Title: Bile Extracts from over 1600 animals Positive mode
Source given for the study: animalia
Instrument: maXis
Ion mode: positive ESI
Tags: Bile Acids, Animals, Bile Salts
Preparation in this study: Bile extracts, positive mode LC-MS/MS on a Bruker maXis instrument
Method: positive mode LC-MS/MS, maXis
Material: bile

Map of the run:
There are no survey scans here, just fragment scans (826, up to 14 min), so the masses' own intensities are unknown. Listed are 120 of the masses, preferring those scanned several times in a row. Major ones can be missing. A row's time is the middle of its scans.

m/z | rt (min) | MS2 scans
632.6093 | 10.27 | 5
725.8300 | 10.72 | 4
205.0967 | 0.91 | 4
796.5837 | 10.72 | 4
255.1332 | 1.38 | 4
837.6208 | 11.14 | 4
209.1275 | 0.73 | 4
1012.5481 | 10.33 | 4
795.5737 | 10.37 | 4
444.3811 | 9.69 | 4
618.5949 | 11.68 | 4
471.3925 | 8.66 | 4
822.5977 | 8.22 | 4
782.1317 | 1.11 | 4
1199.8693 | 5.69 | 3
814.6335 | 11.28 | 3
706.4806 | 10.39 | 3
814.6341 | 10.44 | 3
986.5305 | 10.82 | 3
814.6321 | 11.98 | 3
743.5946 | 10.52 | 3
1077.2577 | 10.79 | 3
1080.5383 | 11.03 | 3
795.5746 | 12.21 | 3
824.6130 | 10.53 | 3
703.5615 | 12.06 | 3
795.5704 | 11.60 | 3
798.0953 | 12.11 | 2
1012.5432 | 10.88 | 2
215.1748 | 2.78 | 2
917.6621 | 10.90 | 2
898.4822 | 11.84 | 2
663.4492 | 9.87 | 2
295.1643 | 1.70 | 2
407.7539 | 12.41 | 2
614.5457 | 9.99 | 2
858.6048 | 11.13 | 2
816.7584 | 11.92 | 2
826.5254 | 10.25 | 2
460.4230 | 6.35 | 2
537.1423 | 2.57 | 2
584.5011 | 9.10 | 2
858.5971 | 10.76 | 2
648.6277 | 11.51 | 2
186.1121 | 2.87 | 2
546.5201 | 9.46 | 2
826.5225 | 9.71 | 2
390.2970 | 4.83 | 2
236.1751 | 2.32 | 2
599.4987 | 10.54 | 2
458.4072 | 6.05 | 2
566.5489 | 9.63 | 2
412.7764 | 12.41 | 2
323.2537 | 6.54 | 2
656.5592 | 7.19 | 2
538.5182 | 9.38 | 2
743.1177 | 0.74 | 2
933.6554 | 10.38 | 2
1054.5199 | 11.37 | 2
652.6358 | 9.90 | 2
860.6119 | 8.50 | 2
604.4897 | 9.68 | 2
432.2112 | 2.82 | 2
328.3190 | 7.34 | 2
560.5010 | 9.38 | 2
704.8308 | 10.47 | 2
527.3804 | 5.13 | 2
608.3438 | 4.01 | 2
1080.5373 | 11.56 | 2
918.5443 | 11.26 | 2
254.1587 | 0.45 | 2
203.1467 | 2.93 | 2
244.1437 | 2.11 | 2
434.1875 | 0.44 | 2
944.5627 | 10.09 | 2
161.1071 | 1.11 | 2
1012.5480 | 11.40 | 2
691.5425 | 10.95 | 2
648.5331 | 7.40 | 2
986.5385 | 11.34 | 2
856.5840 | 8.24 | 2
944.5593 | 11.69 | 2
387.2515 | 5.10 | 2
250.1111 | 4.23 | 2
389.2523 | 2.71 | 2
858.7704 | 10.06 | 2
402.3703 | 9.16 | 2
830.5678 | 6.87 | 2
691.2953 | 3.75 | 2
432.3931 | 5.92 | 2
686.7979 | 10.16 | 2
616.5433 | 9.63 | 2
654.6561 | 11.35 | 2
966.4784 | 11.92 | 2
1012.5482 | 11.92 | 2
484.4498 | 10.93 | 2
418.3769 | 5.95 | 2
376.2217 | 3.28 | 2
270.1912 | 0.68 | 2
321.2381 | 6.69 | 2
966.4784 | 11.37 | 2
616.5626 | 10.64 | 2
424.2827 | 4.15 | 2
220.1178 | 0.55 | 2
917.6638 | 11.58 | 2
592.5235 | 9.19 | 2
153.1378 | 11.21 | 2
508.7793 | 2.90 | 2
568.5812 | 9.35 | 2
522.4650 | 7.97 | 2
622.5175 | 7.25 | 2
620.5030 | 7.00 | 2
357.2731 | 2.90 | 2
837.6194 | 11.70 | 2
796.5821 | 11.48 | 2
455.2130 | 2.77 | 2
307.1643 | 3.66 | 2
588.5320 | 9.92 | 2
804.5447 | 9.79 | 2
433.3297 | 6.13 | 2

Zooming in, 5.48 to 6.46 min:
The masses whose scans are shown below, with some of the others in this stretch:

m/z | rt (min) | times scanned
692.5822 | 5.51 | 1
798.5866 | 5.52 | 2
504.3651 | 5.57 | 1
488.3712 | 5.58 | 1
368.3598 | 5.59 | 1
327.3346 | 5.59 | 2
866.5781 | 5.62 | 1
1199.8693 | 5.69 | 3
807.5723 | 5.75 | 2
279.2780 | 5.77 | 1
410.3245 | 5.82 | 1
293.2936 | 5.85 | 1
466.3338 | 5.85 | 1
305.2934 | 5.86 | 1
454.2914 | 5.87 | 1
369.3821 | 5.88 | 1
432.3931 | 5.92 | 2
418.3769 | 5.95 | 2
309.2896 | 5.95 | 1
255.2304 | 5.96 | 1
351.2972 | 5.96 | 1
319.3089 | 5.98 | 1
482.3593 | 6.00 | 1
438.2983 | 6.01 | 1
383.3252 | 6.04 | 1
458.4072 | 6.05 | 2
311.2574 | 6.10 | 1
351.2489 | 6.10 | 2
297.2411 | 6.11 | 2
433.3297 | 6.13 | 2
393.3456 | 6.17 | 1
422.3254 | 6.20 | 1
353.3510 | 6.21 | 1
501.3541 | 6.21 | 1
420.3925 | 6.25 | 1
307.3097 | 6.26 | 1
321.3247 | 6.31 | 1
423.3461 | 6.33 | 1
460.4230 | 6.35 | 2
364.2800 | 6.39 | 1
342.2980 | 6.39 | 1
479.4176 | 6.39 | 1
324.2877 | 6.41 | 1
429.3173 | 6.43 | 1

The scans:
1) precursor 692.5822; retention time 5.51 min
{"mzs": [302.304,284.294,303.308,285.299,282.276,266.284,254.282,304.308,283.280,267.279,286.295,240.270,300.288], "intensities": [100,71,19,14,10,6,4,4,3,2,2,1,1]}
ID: Best ion formula, uncertain: C42H78NO6+. Estimated probability 0.79.
Peaks:
  266.284 C18H36N+
  284.294 C18H38NO+
  302.304 C18H40NO2+

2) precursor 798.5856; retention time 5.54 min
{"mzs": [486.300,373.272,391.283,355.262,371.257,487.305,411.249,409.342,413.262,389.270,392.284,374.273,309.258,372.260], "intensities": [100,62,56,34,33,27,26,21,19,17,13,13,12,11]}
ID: Best ion formula, uncertain: C48H80NO8+. This ion alone may not settle the call. Estimated probability 0.57.
Peaks:
  309.258 C23H33+
  355.262 C24H35O2+
  371.257 C24H35O3+
  373.272 C24H37O3+
  389.270 C24H37O4+
  391.283 C24H39O4+
  409.342 C29H45O+
  411.249 C26H35O4+

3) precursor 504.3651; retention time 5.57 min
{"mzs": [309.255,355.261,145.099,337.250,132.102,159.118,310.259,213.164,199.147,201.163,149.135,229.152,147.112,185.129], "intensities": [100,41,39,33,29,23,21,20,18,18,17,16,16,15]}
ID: The ion is C30H50NO5+. This scan alone may not settle the call. Estimated probability 0.95.
Peaks:
  132.102 C6H14NO2+
  159.118 C12H15+
  199.147 C15H19+
  201.163 C15H21+
  213.164 C16H21+
  309.255 C23H33+
  355.261 C24H35O2+

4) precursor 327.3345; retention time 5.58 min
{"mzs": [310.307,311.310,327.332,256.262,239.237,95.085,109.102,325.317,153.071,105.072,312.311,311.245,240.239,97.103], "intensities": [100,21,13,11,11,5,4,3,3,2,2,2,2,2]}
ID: C20H43N2O+; most likely C20H42N2O as [M+H]+. No structure assigned. Estimated probability 0.92.
Peaks:
  95.085 C7H11+
  239.237 C16H31O+ (loss of C4H12N2)
  256.262 C16H34NO+ (loss of C4H9N)
  310.307 C20H40NO+ (loss of NH3)
Chance of each structure for C20H42N2O [M+H]+:
  0.46 N-(2-aminoethyl)octadecanamide, CCCCCCCCCCCCCCCCCC(=O)NCCN
  0.03 CCCCCCCCCCCCCCCCC(=O)NCCCN (in silico)
  0.51 something else

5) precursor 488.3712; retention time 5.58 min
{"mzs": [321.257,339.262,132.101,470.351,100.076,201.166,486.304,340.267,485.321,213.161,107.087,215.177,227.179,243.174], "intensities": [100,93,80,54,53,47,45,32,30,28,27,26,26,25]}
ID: The ion is C30H50NO4+.

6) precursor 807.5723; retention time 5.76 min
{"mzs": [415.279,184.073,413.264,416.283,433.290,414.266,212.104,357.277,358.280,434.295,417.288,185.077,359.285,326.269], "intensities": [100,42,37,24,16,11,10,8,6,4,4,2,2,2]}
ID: Precursor ion composition C48H80NaO8+; no structure assigned.
Peaks:
  415.279 C24H40NaO4+

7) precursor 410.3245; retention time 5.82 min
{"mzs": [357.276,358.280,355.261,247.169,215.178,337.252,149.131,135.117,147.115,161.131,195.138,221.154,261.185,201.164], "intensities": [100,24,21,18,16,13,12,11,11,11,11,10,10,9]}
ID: [M+NH4]+ of C24H40O4; probably ChenoDeoxyCholic acid, CC(CCC(=O)O)C1CCC2C3C(O)CC4CC(O)CCC4(C)C3CCC12C or a near isomer. Estimated probability 0.81.
Peaks:
  135.117 C10H15+
  147.115 C11H15+
  149.131 C11H17+
  161.131 C12H17+
  195.138 C12H19O2+
  201.164 C15H21+
  215.178 C16H23+
  221.154 C14H21O2+
  357.276 C24H37O2+ (loss of 2 H2O + NH3)

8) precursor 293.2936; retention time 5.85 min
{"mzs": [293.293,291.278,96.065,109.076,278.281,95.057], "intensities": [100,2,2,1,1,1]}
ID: C19H37N2+; most likely C19H36N2 as [M+H]+. No structure assigned.

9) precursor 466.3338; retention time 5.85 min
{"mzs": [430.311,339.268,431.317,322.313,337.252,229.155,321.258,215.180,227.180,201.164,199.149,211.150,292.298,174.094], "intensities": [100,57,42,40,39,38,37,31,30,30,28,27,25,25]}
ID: [M+H]+ of C27H47NO3S; best candidate, uncertain: CSCCNC(=O)CCC(C)C1CCC2C3CCC4CC(O)CCC4(C)C3CC(O)C12C. Estimated probability 0.51.
Peaks:
  174.094 C8H16NOS+
  199.149 C15H19+
  201.164 C15H21+
  211.150 C13H23S+
  227.180 C17H23+
  292.298 C20H38N+
  337.252 C24H33O+
  339.268 C24H35O+
  430.311 C27H44NOS+ (loss of 2 H2O)
Chance of each structure for C27H47NO3S [M+H]+:
  0.51 CSCCNC(=O)CCC(C)C1CCC2C3CCC4CC(O)CCC4(C)C3CC(O)C12C
  0.06 CSCCNC(=O)CCC(C)C1CCC2C3C(O)CC4CC(O)CCC4(C)C3CCC12C
  0.43 something else

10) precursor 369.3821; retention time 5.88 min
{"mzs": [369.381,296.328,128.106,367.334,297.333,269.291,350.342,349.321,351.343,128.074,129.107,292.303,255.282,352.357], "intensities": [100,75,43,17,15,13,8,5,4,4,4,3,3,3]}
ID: Best ion formula, uncertain: C23H49N2O+. Estimated probability 0.54.
Peaks:
  128.106 C7H14NO+
  296.328 C20H42N+ (loss of C3H7NO)
  369.381 C23H49N2O+ precursor

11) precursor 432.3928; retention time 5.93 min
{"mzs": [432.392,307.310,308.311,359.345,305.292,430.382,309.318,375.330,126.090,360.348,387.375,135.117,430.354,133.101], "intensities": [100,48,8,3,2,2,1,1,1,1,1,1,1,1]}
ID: Ranked ion formulas (unconfirmed): C27H50N3O+, score 0.24.

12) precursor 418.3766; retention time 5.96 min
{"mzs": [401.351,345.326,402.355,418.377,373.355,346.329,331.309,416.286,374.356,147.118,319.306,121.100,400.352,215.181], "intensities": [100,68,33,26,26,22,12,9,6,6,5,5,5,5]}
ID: Mass differences fit NH3 to 401.351, CH3NO to 373.355.

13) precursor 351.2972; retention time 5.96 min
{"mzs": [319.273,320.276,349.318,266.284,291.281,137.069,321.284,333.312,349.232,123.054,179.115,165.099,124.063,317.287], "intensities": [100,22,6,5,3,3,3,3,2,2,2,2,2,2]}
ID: Mass differences fit CH4O to 319.273. Ranked ion formulas (unconfirmed): C21H39N2O2+, score 0.63. Assuming C21H39N2O2+: fragments: 319.273 C20H35N2O+, 266.284 C18H36N+.

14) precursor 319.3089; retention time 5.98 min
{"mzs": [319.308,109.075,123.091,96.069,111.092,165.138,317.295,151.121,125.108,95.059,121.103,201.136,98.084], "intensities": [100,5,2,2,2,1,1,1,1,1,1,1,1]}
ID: Best ion formula, uncertain: C21H39N2+. Estimated probability 0.76.
Peaks:
  95.059 C5H7N2+
  109.075 C6H9N2+
  111.092 C6H11N2+
  123.091 C7H11N2+
  125.108 C7H13N2+
  165.138 C10H17N2+
  319.308 C21H39N2+ precursor

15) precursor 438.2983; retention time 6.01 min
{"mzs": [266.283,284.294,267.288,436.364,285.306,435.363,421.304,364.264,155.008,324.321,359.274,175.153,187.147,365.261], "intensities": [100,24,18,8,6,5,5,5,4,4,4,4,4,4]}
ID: A weak lead: LPE O-16:1, C21H44NO6P, [M+H]+. This scan alone may not settle the call. Estimated probability 0.56.
Peaks:
  266.283 C18H36N+
  284.294 C18H38NO+
  364.264 C18H39NO4P+ (loss of C3H6O2)

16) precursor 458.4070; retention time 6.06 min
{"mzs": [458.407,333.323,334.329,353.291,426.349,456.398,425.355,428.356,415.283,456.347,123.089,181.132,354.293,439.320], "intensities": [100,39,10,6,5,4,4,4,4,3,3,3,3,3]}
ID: Ranked ion formulas (unconfirmed): C29H52N3O+, score 0.61. Top candidate: [M+H]+ of C29H51N3O. Assuming C29H52N3O+: fragments: 333.323 C22H41N2+, 181.132 C10H17N2O+.

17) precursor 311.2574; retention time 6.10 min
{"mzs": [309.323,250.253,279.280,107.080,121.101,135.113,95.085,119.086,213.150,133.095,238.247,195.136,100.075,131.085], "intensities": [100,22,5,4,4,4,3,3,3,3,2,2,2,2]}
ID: Best ion formula, uncertain: C19H35O3+. This scan alone may not settle the call. Much of the strong signal is not assigned to this ion.

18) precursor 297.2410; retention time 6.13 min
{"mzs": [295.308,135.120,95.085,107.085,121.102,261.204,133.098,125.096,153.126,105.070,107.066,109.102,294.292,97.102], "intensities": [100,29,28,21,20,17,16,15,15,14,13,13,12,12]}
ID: Best ion formula, uncertain: C18H33O3+.

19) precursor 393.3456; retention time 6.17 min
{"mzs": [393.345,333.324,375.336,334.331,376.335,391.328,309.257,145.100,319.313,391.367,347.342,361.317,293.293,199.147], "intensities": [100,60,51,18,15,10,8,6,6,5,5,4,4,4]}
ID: Best ion formula, uncertain: C24H45N2O2+. Estimated probability 0.71.
Peaks:
  145.100 C11H13+
  199.147 C15H19+
  293.293 C19H37N2+
  319.313 C21H39N2+ (loss of C3H6O2)
  333.324 C22H41N2+ (loss of C2H4O2)
  347.342 C23H43N2+ (loss of CH2O2)
  361.317 C23H41N2O+ (loss of CH4O)
  375.336 C24H43N2O+ (loss of H2O)
  393.345 C24H45N2O2+ precursor

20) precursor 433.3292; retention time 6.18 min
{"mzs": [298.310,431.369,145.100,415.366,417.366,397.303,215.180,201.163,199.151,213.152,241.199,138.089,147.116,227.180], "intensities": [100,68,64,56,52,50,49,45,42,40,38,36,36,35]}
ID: The ion is C27H45O4+.

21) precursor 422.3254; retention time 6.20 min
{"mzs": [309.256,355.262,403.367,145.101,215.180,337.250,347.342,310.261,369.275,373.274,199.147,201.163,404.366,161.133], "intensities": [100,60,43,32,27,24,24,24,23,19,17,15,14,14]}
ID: [M+NH4]+ of C25H40O4; probably methyl (3alpha)-3-hydroxy-12-oxocholan-24-oate, COC(=O)CCC(C)C1CCC2C3CCC4CC(O)CCC4(C)C3CC(=O)C12C or a near isomer. Estimated probability 0.84.
Peaks:
  145.101 C11H13+
  161.133 C12H17+
  199.147 C15H19+
  201.163 C15H21+
  215.180 C16H23+
  309.256 C23H33+
  337.250 C24H33O+
  355.262 C24H35O2+
  369.275 C25H37O2+ (loss of 2 H2O + NH3)
  373.274 C24H37O3+
Chance of each structure for C25H40O4 [M+NH4]+:
  0.26 methyl (3alpha)-3-hydroxy-12-oxocholan-24-oate, COC(=O)CCC(C)C1CCC2C3CCC4CC(O)CCC4(C)C3CC(=O)C12C
  0.16 COC1CCC2(C)C(CCC3C2CC(=O)C2(C)C(C(C)CCC(=O)O)CCC32)C1
  0.04 COC(=O)CCC(C)C1CCC2C3CCC4CCCCC4(C)C3C(O)C(=O)C12C
  0.54 something else

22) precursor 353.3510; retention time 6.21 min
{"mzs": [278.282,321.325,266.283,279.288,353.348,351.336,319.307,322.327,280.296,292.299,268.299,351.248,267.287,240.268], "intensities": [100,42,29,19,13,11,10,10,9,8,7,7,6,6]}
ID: Mass differences fit CH4O to 321.325. Ranked ion formulas (unconfirmed): C22H45N2O+, score 0.56. Top candidate: [M+H]+ of C22H44N2O. Assuming C22H45N2O+: fragment formulas: 321.325 C21H41N2+, 319.307 C21H39N2+, 292.299 C20H38N+, 278.282 C19H36N+, 268.299 C18H38N+, 266.283 C18H36N+, 240.268 C16H34N+.

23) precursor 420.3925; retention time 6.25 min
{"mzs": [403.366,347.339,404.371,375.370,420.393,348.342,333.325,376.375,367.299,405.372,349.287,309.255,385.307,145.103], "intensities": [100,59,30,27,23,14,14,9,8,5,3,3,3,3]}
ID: Mass differences fit NH3 to 403.366, CH3NO to 375.370.

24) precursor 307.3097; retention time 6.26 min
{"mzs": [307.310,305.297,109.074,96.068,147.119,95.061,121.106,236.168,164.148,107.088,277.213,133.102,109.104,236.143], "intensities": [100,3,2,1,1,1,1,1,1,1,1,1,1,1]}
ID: Best ion formula, uncertain: C20H39N2+.

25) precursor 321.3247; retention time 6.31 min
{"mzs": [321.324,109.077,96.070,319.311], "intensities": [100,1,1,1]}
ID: The ion is C21H41N2+.

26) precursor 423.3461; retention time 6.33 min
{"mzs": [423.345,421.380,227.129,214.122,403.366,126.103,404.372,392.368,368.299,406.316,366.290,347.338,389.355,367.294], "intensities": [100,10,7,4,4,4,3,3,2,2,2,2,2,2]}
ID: Unknown.

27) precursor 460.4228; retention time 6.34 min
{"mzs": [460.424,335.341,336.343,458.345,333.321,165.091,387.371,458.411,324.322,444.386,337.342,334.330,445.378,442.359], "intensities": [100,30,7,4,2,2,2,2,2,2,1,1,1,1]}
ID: Ranked ion formulas (unconfirmed): C29H54N3O+, score 0.67. Top candidate: [M+H]+ of C29H53N3O. Assuming C29H54N3O+: assigned ions: 387.371 C26H47N2+, 335.341 C22H43N2+.

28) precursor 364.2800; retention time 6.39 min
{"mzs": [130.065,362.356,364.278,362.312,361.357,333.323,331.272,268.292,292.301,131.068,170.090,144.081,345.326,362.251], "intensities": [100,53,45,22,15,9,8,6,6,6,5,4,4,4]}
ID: The ion is C20H39NNaO3+. This ion alone may not settle the call.

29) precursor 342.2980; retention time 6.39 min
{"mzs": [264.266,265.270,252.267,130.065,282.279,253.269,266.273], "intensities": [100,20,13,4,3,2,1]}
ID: A weak lead: Cer 20:1;O2, C20H39NO3, [M+H]+. Estimated probability 0.69.
Peaks:
  252.267 C17H34N+ (loss of C3H6O3)
  264.266 C18H34N+ (loss of C2H6O3)

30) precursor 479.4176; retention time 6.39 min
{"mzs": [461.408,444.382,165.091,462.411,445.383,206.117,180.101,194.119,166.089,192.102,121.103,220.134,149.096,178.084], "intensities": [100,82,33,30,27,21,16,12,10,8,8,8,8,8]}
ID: Best ion formula, uncertain: C29H55N2O3+. Estimated probability 0.54.
Peaks:
  149.096 C10H13O+
  165.091 C10H13O2+
  180.101 C10H14NO2+
  192.102 C11H14NO2+
  194.119 C11H16NO2+
  206.117 C12H16NO2+
  220.134 C13H18NO2+
  444.382 C29H50NO2+ (loss of H2O + NH3)
  461.408 C29H53N2O2+ (loss of H2O)

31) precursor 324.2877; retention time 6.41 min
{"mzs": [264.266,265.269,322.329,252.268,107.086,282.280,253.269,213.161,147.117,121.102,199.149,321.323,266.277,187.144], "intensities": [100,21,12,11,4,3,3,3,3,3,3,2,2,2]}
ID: Probably Cer 20:1;O2, C20H39NO3, as [M+H-H2O]+. Estimated probability 0.71.
Peaks:
  107.086 C8H11+
  252.268 C17H34N+ (loss of C3H4O2)
  264.266 C18H34N+ (loss of C2H4O2)

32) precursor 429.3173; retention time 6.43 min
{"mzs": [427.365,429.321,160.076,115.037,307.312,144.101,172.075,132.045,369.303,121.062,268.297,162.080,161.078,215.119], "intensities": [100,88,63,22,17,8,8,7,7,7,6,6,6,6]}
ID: Best ion formula, uncertain: C27H42NO3+. What was isolated is the M+1 isotope of that ion.

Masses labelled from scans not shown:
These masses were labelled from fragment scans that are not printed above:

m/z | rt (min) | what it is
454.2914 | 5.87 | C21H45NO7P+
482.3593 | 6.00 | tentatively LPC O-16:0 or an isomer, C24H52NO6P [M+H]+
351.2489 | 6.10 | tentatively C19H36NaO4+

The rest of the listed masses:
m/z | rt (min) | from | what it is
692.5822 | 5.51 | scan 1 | tentatively C42H78NO6+
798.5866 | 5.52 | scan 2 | tentatively C48H80NO8+
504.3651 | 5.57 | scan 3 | probably C30H50NO5+
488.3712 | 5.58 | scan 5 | probably C30H50NO4+
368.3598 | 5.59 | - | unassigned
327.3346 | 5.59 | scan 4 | probably C20H42N2O [M+H]+
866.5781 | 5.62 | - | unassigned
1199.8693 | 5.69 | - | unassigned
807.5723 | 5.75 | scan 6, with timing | probably [2M+Na]+ of the molecule that gives 410.3245 (likely ChenoDeoxyCholic acid or an isomer)
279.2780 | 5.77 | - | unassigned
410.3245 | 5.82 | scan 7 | likely ChenoDeoxyCholic acid or an isomer, C24H40O4 [M+NH4]+
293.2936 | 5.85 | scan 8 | probably C19H36N2 [M+H]+
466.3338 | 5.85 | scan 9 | tentatively CSCCNC(=O)CCC(C)C1CCC2C3CCC4CC(O)CCC4(C)C3CC(O)C12C, C27H47NO3S [M+H]+
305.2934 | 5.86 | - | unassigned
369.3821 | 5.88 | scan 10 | tentatively C23H49N2O+
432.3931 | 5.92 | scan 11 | unassigned
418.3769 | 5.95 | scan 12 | unassigned
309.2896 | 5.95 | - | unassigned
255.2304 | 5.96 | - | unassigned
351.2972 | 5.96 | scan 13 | unassigned
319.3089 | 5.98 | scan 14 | tentatively C21H39N2+
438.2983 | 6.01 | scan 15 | tentatively LPE O-16:1, C21H44NO6P [M+H]+
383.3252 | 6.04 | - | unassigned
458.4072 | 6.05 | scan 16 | unassigned
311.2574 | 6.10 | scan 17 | tentatively C19H35O3+ (the spectrum may be mixed)
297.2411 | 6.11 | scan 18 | tentatively C18H33O3+
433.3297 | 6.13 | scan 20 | probably C27H45O4+
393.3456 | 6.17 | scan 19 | tentatively C24H45N2O2+
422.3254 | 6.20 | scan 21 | likely methyl (3alpha)-3-hydroxy-12-oxocholan-24-oate or an isomer, C25H40O4 [M+NH4]+
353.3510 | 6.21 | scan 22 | unassigned
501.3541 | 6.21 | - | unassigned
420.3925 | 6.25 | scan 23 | unassigned
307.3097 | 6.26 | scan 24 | tentatively C20H39N2+
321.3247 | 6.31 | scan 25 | probably C21H41N2+
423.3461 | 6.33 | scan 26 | unassigned
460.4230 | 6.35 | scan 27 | unassigned
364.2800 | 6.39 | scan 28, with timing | probably [M+Na]+ of the molecule that gives 342.2980 (tentatively Cer 20:1;O2)
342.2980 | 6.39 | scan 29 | tentatively Cer 20:1;O2, C20H39NO3 [M+H]+
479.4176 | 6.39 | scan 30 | tentatively C29H55N2O3+
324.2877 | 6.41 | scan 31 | likely Cer 20:1;O2, C20H39NO3 [M+H-H2O]+
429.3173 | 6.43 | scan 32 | perhaps an isotope peak of C27H42NO3+

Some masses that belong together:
- At 5.82 min, 2 masses probably come from one molecule, likely ChenoDeoxyCholic acid or an isomer (C24H40O4): 410.3245 [M+NH4]+ and 807.5723 [2M+Na]+.
- At 6.39 min, 2 masses probably come from one molecule, tentatively Cer 20:1;O2 (C20H39NO3): 342.2980 [M+H]+ and 364.2800 [M+Na]+.